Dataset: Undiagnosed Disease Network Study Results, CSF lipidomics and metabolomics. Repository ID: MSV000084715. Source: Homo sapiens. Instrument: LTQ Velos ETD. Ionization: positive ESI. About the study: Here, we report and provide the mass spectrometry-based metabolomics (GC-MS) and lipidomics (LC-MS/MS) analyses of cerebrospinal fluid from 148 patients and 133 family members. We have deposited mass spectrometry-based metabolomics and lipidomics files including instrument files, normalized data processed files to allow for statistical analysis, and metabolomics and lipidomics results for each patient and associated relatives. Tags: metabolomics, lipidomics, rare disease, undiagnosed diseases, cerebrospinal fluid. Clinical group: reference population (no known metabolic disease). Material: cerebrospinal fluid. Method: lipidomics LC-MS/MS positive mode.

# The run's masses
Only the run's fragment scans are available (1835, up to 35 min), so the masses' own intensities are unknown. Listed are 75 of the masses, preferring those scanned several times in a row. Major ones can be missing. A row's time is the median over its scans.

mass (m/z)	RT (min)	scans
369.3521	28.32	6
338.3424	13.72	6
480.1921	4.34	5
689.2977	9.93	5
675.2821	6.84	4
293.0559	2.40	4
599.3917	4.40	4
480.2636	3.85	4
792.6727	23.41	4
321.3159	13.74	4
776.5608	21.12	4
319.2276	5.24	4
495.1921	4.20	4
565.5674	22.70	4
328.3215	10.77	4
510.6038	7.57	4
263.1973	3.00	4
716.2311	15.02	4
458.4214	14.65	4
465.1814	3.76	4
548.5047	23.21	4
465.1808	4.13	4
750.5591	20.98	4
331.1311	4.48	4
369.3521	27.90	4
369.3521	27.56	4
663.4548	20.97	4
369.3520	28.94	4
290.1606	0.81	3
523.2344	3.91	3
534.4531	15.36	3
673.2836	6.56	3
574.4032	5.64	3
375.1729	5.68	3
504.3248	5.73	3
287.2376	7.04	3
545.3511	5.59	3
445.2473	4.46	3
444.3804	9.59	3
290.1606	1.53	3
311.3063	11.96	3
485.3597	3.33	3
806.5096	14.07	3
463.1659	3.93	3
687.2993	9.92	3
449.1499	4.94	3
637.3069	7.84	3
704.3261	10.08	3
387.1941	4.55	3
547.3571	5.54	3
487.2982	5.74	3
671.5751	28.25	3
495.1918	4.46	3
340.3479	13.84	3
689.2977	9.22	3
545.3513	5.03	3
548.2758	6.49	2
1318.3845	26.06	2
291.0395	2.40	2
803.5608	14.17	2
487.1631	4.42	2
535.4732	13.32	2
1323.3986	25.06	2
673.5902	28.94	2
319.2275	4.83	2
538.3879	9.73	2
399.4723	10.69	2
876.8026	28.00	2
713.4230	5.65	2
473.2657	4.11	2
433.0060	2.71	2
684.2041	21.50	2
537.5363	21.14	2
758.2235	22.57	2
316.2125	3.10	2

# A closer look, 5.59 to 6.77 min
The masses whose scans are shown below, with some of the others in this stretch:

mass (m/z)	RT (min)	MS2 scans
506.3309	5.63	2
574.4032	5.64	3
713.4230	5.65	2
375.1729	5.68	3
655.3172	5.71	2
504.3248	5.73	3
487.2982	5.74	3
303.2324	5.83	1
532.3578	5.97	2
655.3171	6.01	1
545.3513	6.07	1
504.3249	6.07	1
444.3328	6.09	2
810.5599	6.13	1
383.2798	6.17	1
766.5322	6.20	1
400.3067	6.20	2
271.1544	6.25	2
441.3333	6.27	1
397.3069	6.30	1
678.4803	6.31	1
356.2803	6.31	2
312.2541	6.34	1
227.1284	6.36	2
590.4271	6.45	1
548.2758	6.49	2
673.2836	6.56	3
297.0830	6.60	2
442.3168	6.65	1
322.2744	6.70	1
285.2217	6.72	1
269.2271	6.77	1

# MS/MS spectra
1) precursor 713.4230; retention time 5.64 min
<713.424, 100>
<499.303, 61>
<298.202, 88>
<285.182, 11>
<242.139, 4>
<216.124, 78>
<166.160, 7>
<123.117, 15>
Small ions: 166.160 C11H20N+, 123.117 C9H15+. No confident formula. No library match.

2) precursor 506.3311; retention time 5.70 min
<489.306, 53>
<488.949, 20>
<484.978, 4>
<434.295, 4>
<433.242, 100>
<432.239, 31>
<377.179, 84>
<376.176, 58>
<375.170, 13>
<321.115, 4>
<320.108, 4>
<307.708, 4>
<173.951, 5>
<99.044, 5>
Ion formula probably C29H47NO4P+. What was isolated is the M+2 isotope of that ion.

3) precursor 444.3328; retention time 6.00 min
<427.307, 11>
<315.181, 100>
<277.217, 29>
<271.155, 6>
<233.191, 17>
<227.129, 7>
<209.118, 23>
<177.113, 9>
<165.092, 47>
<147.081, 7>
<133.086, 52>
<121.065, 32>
[M+NH4]+ of C24H42O6, probably CC(C)(C)CC(C)(C)c1ccc(OCCOCCOCCOCCOCCO)cc1. Likely class: Benzene and substituted derivatives.
Peak assignments:
- 427.307 = C24H43O6+ (loss of NH3)
- 315.181 = C16H27O6+ from *c1ccc(OCCOCCOCCOCCOCCO)cc1
- 271.155 = C14H23O5+
- 233.191 = C16H25O+ from *CCOc1ccc(C(C)(C)CC(C)(C)C)cc1
- 227.129 = C12H19O4+
- 209.118 = C12H17O3+
- 165.092 = C10H13O2+
- 147.081 = C10H11O+
- 121.065 = C8H9O+
Structure candidates for C24H42O6 [M+NH4]+, most likely first:
- CC(C)(C)CC(C)(C)c1ccc(OCCOCCOCCOCCOCCO)cc1 (71%)
- CCCCCC(C)(C)c1ccc(OCCOCCOCCOCCOCCO)cc1 (4%)
- something else (25%)

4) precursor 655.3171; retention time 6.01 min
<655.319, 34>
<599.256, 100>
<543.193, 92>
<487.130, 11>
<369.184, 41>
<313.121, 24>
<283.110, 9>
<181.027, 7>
Mass differences fit C4H8 to 599.256. Ranked ion formulas (unconfirmed): C40H44N2NaO5+ 0.18. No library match.

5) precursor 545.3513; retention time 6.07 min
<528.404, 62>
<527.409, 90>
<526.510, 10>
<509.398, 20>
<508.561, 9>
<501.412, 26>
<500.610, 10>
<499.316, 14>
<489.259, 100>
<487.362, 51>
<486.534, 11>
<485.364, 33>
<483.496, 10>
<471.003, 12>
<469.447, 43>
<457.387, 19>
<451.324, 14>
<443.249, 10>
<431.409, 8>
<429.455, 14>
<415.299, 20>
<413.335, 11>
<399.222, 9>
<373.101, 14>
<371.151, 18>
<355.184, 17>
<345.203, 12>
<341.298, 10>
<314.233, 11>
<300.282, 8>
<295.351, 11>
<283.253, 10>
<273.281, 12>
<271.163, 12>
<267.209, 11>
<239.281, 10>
Ion formula probably C31H50N2O4P+. Another ion of the same compound would help confirm this.

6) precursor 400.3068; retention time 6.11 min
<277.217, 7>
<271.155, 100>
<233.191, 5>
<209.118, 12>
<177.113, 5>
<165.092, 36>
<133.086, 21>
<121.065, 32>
Tentatively Triton X-45(n=4), CC(C)(C)CC(C)(C)c1ccc(OCCOCCOCCOCCO)cc1 (C22H38O5, [M+NH4]+).
Peak assignments:
- 271.155 = C14H23O5+
- 209.118 = C12H17O3+
- 165.092 = C10H13O2+
- 121.065 = C8H9O+
Structure candidates for C22H38O5 [M+NH4]+, most likely first:
- Triton X-45(n=4), CC(C)(C)CC(C)(C)c1ccc(OCCOCCOCCOCCO)cc1 (64%)
- CCCCCC(C)(C)c1ccc(OCCOCCOCCOCCO)cc1 (4%)
- something else (32%)

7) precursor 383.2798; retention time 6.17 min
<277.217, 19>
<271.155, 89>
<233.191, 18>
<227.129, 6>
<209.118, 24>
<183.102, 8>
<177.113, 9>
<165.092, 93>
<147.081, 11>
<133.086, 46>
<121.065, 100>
Elutes with scan 6, and together they fit one molecule, C22H38O5, as [M+NH4]+ there and [M+H]+ here. [M+H]+ of C22H38O5, probably Triton X-45(n=4), CC(C)(C)CC(C)(C)c1ccc(OCCOCCOCCOCCO)cc1. Likely class: Benzene and substituted derivatives.
Peak assignments:
- 277.217 = C18H29O2+ from *CCOCCOc1ccc(C(C)(C)CC(C)(C)C)cc1
- 271.155 = C14H23O5+ from *c1ccc(OCCOCCOCCOCCO)cc1
- 233.191 = C16H25O+ from *CCOc1ccc(C(C)(C)CC(C)(C)C)cc1
- 227.129 = C12H19O4+
- 209.118 = C12H17O3+
- 183.102 = C10H15O3+
- 165.092 = C10H13O2+
- 147.081 = C10H11O+
- 121.065 = C8H9O+
Structure candidates for C22H38O5 [M+H]+, most likely first:
- Triton X-45(n=4), CC(C)(C)CC(C)(C)c1ccc(OCCOCCOCCOCCO)cc1 (75%)
- something else (25%)

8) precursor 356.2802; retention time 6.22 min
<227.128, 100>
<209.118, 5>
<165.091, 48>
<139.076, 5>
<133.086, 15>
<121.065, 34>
Tentatively CC(C)(C)CC(C)(C)c1ccc(OCCOCCOCCO)cc1 or a related isomer (C20H34O4, [M+NH4]+).
Peak assignments:
- 227.128 = C12H19O4+
- 165.091 = C10H13O2+
- 139.076 = C8H11O2+
- 121.065 = C8H9O+
Structure candidates for C20H34O4 [M+NH4]+, most likely first:
- CC(C)(C)CC(C)(C)c1ccc(OCCOCCOCCO)cc1 (41%)
- CCCCCC(C)(C)c1ccc(OCCOCCOCCO)cc1 (6%)
- something else (53%)

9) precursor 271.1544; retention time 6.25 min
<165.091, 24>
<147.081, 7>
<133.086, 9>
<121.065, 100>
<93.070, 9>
[M+H]+ of C14H22O5, probably 2-[2-[2-(2-phenoxyethoxy)ethoxy]ethoxy]ethanol, OCCOCCOCCOCCOc1ccccc1. Likely class: Phenol ethers.
Peak assignments:
- 165.091 = C10H13O2+ from *CCOCCOc1ccccc1
- 147.081 = C10H11O+
- 133.086 = C6H13O3+ from *CCOCCOCCO
- 121.065 = C8H9O+ from *CCOc1ccccc1
- 93.070 = C7H9+
Structure candidates for C14H22O5 [M+H]+, most likely first:
- 2-[2-[2-(2-phenoxyethoxy)ethoxy]ethoxy]ethanol, OCCOCCOCCOCCOc1ccccc1 (74%)
- something else (26%)

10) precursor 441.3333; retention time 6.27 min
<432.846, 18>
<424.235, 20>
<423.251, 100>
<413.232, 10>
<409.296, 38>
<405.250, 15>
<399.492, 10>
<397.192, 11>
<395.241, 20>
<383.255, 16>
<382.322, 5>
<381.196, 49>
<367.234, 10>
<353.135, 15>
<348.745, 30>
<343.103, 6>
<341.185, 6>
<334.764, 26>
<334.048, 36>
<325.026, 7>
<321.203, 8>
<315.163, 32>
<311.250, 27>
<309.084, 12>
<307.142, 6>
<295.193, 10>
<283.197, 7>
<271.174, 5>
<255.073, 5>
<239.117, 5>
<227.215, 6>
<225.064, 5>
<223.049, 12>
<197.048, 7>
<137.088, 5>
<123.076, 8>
Ion formula C24H45N2O5+; adduct and structure open. Another ion of the same compound would help confirm this.

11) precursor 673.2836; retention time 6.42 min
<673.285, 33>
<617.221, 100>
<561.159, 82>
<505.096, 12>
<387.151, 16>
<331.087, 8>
Mass differences fit C4H8 to 617.221. Ranked ion formulas (unconfirmed): C35H45O13+ 0.26. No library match.

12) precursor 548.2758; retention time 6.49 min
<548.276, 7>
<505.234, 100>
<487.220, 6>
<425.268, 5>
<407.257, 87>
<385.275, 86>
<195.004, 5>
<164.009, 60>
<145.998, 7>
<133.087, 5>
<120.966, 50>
Tentatively the lipid LPE 22:6 (C27H44NO7P, [M+Na]+).
Peak assignments:
- 548.276 = C27H44NNaO7P+ (precursor)
- 505.234 = C25H39NaO7P+ (loss of C2H5N)
- 487.220 = C25H37NaO6P+ (loss of C2H7NO)
- 164.009 = C2H8NNaO4P+
- 145.998 = C2H6NNaO3P+

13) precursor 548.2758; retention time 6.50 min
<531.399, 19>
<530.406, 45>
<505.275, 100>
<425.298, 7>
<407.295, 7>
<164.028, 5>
Tentatively the lipid LPE 22:6 (C27H44NO7P, [M+Na]+). This scan alone may not settle the call.
Peak assignments:
- 505.275 = C26H43NaO6P+ (loss of HNCO)

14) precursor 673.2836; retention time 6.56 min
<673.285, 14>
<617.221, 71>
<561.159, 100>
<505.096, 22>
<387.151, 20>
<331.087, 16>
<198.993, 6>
Mass differences fit C4H8 to 617.221. Ranked ion formulas (unconfirmed): C35H45O13+ 0.28. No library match.

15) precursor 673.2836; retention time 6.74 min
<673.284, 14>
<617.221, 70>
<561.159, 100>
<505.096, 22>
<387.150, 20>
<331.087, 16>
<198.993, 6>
Mass differences fit C4H8 to 617.221. Ranked ion formulas (unconfirmed): C35H45O13+ 0.31. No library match.

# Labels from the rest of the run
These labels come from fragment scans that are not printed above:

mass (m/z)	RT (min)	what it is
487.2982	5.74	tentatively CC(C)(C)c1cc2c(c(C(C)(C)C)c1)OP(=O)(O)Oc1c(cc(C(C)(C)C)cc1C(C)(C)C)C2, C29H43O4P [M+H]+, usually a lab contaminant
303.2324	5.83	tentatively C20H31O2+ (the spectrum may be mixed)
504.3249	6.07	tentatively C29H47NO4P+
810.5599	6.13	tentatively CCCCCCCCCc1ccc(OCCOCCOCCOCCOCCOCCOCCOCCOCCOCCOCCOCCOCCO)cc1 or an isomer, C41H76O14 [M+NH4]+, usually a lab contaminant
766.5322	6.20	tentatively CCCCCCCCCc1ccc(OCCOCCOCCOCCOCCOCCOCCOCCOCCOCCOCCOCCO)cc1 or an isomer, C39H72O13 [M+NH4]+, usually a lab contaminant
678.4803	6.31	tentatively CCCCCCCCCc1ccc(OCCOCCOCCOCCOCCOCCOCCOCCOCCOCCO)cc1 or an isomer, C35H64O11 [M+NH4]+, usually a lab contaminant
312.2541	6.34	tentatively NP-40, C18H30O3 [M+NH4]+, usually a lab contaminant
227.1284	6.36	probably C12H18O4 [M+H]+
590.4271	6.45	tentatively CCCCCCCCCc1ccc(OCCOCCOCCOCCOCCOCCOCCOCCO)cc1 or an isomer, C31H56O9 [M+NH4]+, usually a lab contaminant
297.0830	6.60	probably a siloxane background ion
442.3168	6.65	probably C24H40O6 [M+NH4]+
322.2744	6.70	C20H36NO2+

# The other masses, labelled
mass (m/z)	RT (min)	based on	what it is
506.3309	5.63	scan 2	perhaps an isotope peak of C29H47NO4P+
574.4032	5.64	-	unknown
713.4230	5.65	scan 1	unknown
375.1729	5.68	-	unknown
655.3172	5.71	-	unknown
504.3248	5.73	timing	probably [M+NH4]+ of the molecule that gives 487.2982 (C29H43O4P), usually a lab contaminant
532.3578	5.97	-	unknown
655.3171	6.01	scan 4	unknown
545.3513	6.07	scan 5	tentatively C31H50N2O4P+
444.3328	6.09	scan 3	likely CC(C)(C)CC(C)(C)c1ccc(OCCOCCOCCOCCOCCO)cc1, C24H42O6 [M+NH4]+, usually a lab contaminant
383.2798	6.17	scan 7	likely Triton X-45(n=4), C22H38O5 [M+H]+, usually a lab contaminant
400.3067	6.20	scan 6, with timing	probably [M+NH4]+ of the molecule that gives 383.2798 (likely Triton X-45(n=4)), usually a lab contaminant
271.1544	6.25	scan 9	likely 2-[2-[2-(2-phenoxyethoxy)ethoxy]ethoxy]ethanol, C14H22O5 [M+H]+, usually a lab contaminant
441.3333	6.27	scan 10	probably C24H45N2O5+
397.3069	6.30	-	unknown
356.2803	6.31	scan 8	tentatively CC(C)(C)CC(C)(C)c1ccc(OCCOCCOCCO)cc1 or an isomer, C20H34O4 [M+NH4]+, usually a lab contaminant
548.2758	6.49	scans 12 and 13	tentatively LPE 22:6, C27H44NO7P [M+Na]+
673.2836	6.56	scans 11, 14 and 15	unknown
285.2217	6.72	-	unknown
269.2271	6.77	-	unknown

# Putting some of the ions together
- At 5.74 min, 2 masses probably come from one molecule, tentatively CC(C)(C)c1cc2c(c(C(C)(C)C)c1)OP(=O)(O)Oc1c(cc(C(C)(C)C)cc1C(C)(C)C)C2 (C29H43O4P), usually a lab contaminant: 487.2982 [M+H]+ and 504.3248 [M+NH4]+.
- At 6.17 min, 2 masses probably come from one molecule, likely Triton X-45(n=4) (C22H38O5), usually a lab contaminant: 383.2798 [M+H]+ and 400.3067 [M+NH4]+.